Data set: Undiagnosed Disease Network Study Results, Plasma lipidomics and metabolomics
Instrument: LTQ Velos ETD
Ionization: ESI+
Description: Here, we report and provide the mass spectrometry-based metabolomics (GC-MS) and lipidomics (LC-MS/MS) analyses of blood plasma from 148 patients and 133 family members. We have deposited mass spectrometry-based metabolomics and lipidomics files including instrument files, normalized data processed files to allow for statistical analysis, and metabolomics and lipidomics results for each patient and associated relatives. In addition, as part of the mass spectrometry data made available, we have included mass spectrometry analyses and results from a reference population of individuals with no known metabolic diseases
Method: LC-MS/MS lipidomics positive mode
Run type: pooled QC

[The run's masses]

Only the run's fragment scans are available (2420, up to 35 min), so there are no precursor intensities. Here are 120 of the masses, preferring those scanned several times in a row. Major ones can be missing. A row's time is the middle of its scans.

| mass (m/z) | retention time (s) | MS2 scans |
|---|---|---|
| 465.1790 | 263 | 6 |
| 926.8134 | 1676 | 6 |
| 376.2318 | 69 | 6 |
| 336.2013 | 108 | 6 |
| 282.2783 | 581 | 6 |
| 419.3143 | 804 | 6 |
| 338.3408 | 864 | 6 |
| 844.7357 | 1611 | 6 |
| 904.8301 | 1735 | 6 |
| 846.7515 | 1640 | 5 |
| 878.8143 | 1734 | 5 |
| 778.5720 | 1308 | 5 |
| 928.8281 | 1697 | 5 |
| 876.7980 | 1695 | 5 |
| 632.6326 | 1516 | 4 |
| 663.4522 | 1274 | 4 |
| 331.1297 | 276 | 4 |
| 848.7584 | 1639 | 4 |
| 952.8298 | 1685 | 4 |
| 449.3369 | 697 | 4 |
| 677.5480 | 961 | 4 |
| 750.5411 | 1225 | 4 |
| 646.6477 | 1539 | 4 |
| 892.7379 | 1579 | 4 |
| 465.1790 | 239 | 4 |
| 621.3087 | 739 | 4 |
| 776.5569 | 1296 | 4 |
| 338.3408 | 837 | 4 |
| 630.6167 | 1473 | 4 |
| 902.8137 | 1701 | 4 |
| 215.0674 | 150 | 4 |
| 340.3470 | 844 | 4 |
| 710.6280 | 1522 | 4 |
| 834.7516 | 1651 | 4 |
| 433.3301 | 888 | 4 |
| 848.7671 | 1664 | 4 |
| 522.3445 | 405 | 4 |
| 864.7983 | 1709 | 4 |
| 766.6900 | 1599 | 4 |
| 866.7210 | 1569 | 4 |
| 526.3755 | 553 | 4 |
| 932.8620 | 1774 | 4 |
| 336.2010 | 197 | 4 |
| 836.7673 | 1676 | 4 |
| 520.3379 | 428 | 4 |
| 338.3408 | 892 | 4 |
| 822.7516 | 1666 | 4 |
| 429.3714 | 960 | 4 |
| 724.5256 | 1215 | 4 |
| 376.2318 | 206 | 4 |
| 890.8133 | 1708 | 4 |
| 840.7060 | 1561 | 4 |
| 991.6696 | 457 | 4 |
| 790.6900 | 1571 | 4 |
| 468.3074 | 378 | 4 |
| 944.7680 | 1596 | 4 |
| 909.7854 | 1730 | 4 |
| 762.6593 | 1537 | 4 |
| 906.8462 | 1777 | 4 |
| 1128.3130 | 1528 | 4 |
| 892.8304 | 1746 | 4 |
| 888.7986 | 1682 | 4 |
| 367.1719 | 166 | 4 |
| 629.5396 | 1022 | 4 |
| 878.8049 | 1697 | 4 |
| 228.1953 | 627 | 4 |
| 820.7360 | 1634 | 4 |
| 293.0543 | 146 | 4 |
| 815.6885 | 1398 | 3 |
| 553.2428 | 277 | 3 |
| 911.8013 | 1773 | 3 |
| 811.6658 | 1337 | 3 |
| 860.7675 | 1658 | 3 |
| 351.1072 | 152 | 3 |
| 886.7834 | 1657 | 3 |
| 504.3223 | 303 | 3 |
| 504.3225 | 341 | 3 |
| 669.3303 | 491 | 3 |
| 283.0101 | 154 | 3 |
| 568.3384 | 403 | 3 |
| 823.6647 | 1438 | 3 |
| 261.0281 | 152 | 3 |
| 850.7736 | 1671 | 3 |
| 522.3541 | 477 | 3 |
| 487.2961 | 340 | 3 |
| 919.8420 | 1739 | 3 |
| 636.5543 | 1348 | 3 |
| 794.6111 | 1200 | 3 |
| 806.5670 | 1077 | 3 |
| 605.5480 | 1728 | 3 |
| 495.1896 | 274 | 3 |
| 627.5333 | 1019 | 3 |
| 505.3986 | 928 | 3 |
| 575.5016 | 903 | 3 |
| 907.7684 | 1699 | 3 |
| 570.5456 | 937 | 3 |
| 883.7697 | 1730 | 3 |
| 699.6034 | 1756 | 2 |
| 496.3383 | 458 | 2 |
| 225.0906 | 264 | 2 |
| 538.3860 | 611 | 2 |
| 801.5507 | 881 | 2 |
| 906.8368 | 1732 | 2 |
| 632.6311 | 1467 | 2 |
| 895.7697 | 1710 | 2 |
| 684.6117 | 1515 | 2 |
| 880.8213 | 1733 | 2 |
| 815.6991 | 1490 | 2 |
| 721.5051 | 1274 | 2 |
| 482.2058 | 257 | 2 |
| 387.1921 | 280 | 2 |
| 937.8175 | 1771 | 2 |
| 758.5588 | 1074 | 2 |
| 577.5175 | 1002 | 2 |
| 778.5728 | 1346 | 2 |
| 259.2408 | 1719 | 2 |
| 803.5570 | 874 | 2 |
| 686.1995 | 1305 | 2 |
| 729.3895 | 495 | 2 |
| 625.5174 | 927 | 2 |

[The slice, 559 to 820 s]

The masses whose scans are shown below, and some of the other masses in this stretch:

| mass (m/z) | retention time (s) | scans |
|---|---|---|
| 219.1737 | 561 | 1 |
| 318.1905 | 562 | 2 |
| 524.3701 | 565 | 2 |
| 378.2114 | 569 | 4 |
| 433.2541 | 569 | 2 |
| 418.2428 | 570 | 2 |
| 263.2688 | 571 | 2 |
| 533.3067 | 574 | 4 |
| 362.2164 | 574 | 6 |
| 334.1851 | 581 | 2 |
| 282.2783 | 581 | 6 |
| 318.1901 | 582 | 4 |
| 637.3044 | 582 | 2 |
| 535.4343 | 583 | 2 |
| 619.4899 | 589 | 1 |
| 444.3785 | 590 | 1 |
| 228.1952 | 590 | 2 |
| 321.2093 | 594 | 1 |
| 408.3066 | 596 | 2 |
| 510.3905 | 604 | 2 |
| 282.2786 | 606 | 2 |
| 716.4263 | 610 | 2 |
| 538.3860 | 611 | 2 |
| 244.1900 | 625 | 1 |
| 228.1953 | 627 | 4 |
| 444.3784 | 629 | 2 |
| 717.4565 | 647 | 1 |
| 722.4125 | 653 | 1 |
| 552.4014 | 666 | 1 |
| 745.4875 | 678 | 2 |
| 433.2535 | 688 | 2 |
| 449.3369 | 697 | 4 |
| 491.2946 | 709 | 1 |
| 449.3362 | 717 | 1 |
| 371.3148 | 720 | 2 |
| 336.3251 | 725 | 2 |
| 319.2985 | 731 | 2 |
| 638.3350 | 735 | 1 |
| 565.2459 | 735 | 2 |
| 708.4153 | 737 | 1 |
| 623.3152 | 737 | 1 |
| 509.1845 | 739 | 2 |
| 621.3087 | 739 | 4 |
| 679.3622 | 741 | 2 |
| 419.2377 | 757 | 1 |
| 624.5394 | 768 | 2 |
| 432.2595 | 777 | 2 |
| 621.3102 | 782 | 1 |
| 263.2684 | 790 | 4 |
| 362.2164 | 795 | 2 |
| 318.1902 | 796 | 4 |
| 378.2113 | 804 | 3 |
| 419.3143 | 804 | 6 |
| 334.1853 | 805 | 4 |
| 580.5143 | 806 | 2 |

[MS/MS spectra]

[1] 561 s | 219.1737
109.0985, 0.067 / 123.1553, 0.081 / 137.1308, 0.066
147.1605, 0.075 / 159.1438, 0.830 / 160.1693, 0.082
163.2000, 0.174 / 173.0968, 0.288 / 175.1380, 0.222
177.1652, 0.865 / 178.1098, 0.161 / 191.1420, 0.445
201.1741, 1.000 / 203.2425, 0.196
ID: Composition C15H23O+; not identified further. A better scan would help confirm this.

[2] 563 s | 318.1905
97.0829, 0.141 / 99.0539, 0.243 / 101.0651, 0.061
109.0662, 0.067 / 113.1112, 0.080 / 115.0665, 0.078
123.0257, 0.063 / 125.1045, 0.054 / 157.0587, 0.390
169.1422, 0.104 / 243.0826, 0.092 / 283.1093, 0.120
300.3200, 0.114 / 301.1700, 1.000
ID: Tentative composition C15H28NO6+. A better scan would help confirm this. Much of the strong signal is not assigned to this ion.

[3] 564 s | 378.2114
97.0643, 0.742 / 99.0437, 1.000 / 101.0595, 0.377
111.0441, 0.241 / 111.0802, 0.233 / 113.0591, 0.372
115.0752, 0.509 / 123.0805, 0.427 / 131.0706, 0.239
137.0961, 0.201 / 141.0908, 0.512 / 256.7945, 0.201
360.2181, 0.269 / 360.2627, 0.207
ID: Tentative composition C17H32NO8+. The call may need more than this one scan. (p = 0.64).
Peaks: 97.0643 C6H9O+; 99.0437 C5H7O2+; 101.0595 C5H9O2+; 111.0441 C6H7O2+; 111.0802 C7H11O+; 113.0591 C6H9O2+; 115.0752 C6H11O2+; 123.0805 C8H11O+; 131.0706 C6H11O3+; 137.0961 C9H13O+; 141.0908 C8H13O2+

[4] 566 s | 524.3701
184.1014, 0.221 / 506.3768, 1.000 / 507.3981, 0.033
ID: Tentative composition C26H55NO7P+. Much of the strong signal is not assigned to this ion.

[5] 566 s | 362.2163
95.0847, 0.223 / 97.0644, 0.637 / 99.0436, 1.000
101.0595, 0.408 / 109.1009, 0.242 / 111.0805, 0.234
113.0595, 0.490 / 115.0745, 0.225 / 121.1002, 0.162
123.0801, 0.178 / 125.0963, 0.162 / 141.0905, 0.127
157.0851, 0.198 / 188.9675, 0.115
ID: Likely formula C17H28O7 ([M+NH4]+, ion C17H32NO7+). (p = 0.78).
Peaks: 95.0847 C7H11+; 97.0644 C6H9O+; 99.0436 C5H7O2+; 101.0595 C5H9O2+; 109.1009 C8H13+; 111.0805 C7H11O+; 113.0595 C6H9O2+; 115.0745 C6H11O2+; 121.1002 C9H13+; 123.0801 C8H11O+; 125.0963 C8H13O+; 141.0905 C8H13O2+; 157.0851 C8H13O3+

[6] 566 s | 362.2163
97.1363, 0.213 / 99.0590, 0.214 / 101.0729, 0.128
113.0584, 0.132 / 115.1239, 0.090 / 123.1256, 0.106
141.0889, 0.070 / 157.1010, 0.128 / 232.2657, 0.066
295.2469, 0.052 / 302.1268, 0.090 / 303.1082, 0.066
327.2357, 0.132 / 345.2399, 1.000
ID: Composition C17H32NO7+; not identified further. A better scan would help confirm this.

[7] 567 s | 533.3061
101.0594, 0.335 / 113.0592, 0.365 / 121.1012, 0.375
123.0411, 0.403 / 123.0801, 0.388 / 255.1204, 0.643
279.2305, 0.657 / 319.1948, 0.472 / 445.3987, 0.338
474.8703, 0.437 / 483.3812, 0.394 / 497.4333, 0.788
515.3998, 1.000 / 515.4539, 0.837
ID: Tentative composition C28H46NaO8+. A better scan would help confirm this. (p = 0.77).
Peaks: 101.0594 C5H9O2+; 113.0592 C6H9O2+; 121.1012 C9H13+; 123.0411 C5H8NaO2+; 123.0801 C8H11O+; 255.1204 C11H20NaO5+; 279.2305 C18H31O2+

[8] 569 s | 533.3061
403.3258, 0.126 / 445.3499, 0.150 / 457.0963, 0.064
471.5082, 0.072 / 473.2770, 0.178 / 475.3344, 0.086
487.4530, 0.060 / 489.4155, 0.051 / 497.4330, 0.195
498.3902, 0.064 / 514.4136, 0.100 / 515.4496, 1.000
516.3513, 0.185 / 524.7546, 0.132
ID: Tentative composition C28H46NaO8+. A better scan would help confirm this.

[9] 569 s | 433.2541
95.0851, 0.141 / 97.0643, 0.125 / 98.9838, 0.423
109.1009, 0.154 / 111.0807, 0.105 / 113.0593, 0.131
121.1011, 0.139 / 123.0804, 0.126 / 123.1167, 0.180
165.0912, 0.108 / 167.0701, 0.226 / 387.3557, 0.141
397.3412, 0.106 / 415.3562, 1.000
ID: Low-mass fragments fit 165.0912 C10H13O2+, 123.1167 C9H15+, 123.0804 C8H11O+, 121.1011 C9H13+, 113.0593 C6H9O2+, 111.0807 C7H11O+, 109.1009 C8H13+, 97.0643 C6H9O+, 95.0851 C7H11+.

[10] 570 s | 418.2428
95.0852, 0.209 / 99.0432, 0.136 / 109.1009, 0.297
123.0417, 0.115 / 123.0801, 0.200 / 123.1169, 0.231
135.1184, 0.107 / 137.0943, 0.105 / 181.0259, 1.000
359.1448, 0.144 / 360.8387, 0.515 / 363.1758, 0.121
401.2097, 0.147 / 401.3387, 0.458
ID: Low-mass fragments fit 123.1169 C9H15+, 123.0801 C8H11O+, 109.1009 C8H13+, 95.0852 C7H11+.

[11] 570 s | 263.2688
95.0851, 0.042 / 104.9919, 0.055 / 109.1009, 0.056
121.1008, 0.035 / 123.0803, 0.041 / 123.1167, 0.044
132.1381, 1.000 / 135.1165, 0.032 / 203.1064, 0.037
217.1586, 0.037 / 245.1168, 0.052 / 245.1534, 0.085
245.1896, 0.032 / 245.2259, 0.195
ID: Tentative composition C14H35N2O2+. (p = 0.74).
Peaks: 95.0851 C7H11+; 109.1009 C8H13+; 123.1167 C9H15+; 132.1381 C7H18NO+

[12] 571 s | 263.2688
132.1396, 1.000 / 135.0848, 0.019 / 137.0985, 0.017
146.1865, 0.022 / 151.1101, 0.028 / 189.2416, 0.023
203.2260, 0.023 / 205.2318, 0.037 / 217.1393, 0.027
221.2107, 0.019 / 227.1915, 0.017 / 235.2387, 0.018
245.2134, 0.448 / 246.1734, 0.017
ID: Tentative composition C14H35N2O2+. A better scan would help confirm this.

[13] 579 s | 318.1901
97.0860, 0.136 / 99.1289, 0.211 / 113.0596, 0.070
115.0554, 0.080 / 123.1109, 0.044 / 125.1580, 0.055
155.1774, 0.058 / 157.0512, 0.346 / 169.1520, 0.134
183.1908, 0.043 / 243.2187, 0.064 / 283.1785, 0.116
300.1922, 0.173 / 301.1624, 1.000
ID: Tentative composition C15H28NO6+. A better scan would help confirm this.

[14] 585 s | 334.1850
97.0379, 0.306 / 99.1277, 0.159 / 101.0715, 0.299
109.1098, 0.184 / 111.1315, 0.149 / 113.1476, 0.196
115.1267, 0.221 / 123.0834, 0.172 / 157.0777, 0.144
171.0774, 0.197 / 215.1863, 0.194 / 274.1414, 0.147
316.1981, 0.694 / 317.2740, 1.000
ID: Composition C15H28NO7+; not identified further. A better scan would help confirm this.

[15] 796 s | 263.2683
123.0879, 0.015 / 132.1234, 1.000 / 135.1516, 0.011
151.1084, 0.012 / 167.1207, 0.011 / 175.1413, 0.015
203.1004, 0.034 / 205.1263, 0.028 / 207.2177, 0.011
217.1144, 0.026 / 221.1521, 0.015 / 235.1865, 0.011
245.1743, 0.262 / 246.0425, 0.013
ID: Tentative composition C14H35N2O2+. A better scan would help confirm this. Much of the strong signal is not assigned to this ion.

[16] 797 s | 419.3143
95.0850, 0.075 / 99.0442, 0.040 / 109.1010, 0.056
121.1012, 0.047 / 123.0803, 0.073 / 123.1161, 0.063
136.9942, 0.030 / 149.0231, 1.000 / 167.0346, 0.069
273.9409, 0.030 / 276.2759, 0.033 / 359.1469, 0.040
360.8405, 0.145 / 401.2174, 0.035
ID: Likely formula C26H42O4 ([M+H]+, ion C26H43O4+). (p = 0.85).
Peaks: 95.0850 C7H11+; 109.1010 C8H13+; 121.1012 C9H13+; 123.0803 C8H11O+; 123.1161 C9H15+; 149.0231 C8H5O3+

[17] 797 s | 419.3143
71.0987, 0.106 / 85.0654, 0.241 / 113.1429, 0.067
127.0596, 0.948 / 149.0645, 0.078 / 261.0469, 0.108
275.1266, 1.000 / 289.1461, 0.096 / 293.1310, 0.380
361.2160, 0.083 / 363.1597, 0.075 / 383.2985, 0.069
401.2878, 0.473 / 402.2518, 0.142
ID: Tentative composition C26H43O4+. Much of the strong signal is not assigned to this ion.

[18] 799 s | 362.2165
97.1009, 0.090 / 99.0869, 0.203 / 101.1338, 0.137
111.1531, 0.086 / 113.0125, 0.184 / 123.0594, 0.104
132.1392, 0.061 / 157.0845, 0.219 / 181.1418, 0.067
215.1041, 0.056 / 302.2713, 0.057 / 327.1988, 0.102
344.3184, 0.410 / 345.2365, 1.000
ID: Composition C17H32NO7+; not identified further. A better scan would help confirm this.

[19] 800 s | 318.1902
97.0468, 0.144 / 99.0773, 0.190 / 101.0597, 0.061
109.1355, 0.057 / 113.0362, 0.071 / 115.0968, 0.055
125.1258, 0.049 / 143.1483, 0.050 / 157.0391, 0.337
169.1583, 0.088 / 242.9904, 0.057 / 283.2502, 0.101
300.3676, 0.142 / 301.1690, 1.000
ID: Tentative composition C15H28NO6+. A better scan would help confirm this. Much of the strong signal is not assigned to this ion.

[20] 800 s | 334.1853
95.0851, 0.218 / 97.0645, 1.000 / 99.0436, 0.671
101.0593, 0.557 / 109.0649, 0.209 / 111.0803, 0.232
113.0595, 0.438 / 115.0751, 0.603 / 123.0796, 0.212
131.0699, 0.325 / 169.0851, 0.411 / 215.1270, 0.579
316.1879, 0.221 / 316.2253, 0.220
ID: Tentative composition C15H28NO7+. The call may need more than this one scan. (p = 0.80).
Peaks: 95.0851 C7H11+; 97.0645 C6H9O+; 99.0436 C5H7O2+; 101.0593 C5H9O2+; 109.0649 C7H9O+; 111.0803 C7H11O+; 113.0595 C6H9O2+; 115.0751 C6H11O2+; 123.0796 C8H11O+; 131.0699 C6H11O3+; 169.0851 C9H13O3+; 215.1270 C11H19O4+

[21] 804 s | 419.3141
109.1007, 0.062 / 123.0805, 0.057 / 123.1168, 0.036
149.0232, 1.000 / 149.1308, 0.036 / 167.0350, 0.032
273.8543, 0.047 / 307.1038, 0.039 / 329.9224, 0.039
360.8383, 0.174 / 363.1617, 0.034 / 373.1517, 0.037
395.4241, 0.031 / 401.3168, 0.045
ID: Composition C26H43O4+; not identified further. A better scan would help confirm this. (p = 0.95).
Possible structures for C26H42O4 [M+H]+ (probability): Diisononyl phthalate, CC(C)CCCCCCOC(=O)c1ccccc1C(=O)OCCCCCCC(C)C, p=9%; Dinonyl phthalate, CCCCCCCCCOC(=O)c1ccccc1C(=O)OCCCCCCCCC, p=6%; Octyl decyl phthalate, CCCCCCCCCCOC(=O)c1ccccc1C(=O)OCCCCCCCC, p=5%; bis(2-ethylheptyl) benzene-1,2-dicarboxylate, CCCCCC(CC)COC(=O)c1ccccc1C(=O)OCC(CC)CCCCC, p=4%; 1-O-heptyl 2-O-(9-methyldecyl) benzene-1,2-dicarboxylate, CCCCCCCOC(=O)c1ccccc1C(=O)OCCCCCCCCC(C)C, p=3%; none of these, p=73%
Peaks: 109.1007 C8H13+; 123.0805 C8H11O+; 149.0232 C8H5O3+

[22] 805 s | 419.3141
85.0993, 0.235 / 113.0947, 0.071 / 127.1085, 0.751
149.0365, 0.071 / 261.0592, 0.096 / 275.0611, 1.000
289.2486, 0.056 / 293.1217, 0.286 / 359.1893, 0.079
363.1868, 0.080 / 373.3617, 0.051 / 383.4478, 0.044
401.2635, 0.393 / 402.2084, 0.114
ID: Composition C26H43O4+; not identified further. A better scan would help confirm this. Much of the strong signal is not assigned to this ion.

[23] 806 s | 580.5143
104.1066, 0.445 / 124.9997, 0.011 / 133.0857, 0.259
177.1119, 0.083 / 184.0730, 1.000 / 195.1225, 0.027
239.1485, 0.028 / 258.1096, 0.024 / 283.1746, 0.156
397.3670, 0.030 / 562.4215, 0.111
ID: Low-mass fragments fit 133.0857 C6H13O3+, 104.1066 C5H14NO+.

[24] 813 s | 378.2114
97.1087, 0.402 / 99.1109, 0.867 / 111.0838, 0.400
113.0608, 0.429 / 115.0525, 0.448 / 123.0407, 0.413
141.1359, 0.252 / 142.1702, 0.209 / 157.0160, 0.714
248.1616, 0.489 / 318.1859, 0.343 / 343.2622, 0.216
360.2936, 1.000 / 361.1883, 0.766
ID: Tentative composition C17H32NO8+. A better scan would help confirm this.

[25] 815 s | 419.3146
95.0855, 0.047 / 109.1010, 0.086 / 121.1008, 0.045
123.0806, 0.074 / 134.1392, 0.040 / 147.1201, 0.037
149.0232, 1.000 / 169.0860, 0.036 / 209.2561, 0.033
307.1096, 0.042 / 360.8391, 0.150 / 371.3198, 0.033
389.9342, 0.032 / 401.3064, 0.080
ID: Likely formula C26H42O4 ([M+H]+, ion C26H43O4+). A better scan would help confirm this. (p = 0.76).
Possible structures for C26H42O4 [M+H]+ (probability): Diisononyl phthalate, CC(C)CCCCCCOC(=O)c1ccccc1C(=O)OCCCCCCC(C)C, p=9%; Octyl decyl phthalate, CCCCCCCCCCOC(=O)c1ccccc1C(=O)OCCCCCCCC, p=6%; Dinonyl phthalate, CCCCCCCCCOC(=O)c1ccccc1C(=O)OCCCCCCCCC, p=5%; 1-O-heptyl 2-O-(9-methyldecyl) benzene-1,2-dicarboxylate, CCCCCCCOC(=O)c1ccccc1C(=O)OCCCCCCCCC(C)C, p=3%; 2-O-dodecyl 1-O-hexyl benzene-1,2-dicarboxylate, CCCCCCCCCCCCOC(=O)c1ccccc1C(=O)OCCCCCC, p=3%; none of these, p=74%
Peaks: 95.0855 C7H11+; 109.1010 C8H13+; 121.1008 C9H13+; 123.0806 C8H11O+; 149.0232 C8H5O3+

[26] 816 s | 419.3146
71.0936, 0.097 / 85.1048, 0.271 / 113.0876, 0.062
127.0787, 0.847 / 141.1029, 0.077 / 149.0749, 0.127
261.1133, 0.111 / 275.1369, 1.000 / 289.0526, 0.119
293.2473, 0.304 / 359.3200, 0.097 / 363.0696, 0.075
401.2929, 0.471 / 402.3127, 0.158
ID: Tentative composition C26H43O4+. A better scan would help confirm this. Much of the strong signal is not assigned to this ion.

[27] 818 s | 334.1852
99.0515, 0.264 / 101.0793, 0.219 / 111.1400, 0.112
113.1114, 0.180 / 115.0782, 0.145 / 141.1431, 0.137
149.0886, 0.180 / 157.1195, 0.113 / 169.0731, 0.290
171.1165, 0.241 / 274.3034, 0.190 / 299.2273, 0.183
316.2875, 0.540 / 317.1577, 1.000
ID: Composition C15H28NO7+; not identified further. A better scan would help confirm this.

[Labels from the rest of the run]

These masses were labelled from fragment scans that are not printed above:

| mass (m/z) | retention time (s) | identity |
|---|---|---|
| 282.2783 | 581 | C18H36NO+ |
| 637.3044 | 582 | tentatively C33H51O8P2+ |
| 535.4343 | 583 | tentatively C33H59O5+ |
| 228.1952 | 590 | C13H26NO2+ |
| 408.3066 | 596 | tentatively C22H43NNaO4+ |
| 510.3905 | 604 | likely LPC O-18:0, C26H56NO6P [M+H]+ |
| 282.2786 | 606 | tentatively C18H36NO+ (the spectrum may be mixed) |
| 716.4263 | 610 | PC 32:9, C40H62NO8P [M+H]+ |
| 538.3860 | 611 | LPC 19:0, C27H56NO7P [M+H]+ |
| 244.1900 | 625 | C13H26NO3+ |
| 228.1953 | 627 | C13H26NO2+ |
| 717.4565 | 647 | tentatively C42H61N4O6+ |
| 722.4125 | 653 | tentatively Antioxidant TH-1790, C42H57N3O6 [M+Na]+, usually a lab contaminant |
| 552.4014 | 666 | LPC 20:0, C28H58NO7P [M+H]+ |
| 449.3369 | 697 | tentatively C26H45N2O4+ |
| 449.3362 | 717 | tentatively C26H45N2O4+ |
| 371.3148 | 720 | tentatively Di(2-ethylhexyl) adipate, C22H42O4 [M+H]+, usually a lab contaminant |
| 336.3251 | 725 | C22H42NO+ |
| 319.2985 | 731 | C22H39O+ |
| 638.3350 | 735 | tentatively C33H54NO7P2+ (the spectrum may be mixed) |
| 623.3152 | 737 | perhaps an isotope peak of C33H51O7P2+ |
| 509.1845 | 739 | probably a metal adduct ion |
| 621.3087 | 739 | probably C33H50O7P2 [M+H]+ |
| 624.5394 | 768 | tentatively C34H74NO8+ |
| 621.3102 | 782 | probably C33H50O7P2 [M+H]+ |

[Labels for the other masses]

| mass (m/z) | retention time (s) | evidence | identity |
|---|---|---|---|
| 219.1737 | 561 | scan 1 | probably C15H23O+ |
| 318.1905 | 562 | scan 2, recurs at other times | tentatively C15H28NO6+ (the spectrum may be mixed) (perhaps background, or a peak's tail) |
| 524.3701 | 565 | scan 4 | tentatively C26H55NO7P+ (the spectrum may be mixed) |
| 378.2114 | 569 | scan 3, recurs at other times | tentatively C17H32NO8+ (perhaps background, or a peak's tail) |
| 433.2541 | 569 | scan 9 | not assigned |
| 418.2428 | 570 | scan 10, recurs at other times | not assigned (perhaps background, or a peak's tail) |
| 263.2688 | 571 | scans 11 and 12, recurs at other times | tentatively C14H35N2O2+ (perhaps background, or a peak's tail) |
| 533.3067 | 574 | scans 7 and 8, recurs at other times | tentatively C28H46NaO8+ (perhaps background, or a peak's tail) |
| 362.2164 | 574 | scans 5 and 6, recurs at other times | probably C17H28O7 [M+NH4]+ (perhaps background, or a peak's tail) |
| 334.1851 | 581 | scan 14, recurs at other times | probably C15H28NO7+ (perhaps background, or a peak's tail) |
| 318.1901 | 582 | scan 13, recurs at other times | tentatively C15H28NO6+ (perhaps background, or a peak's tail) |
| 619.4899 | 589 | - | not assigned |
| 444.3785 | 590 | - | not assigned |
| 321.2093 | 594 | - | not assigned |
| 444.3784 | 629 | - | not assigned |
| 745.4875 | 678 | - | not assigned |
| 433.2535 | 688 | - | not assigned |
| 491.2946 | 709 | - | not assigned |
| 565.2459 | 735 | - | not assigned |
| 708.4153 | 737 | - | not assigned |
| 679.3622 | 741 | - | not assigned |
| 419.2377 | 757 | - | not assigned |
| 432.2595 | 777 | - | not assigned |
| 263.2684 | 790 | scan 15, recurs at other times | tentatively C14H35N2O2+ (the spectrum may be mixed) (perhaps background, or a peak's tail) |
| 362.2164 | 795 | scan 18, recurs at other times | probably C17H32NO7+ (perhaps background, or a peak's tail) |
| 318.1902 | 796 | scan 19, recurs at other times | tentatively C15H28NO6+ (the spectrum may be mixed) (perhaps background, or a peak's tail) |
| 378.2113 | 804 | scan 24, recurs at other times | tentatively C17H32NO8+ (perhaps background, or a peak's tail) |
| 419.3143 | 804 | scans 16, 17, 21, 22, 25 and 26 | probably C26H42O4 [M+H]+ |
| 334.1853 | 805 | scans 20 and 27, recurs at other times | tentatively C15H28NO7+ (perhaps background, or a peak's tail) |
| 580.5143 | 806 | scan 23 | not assigned |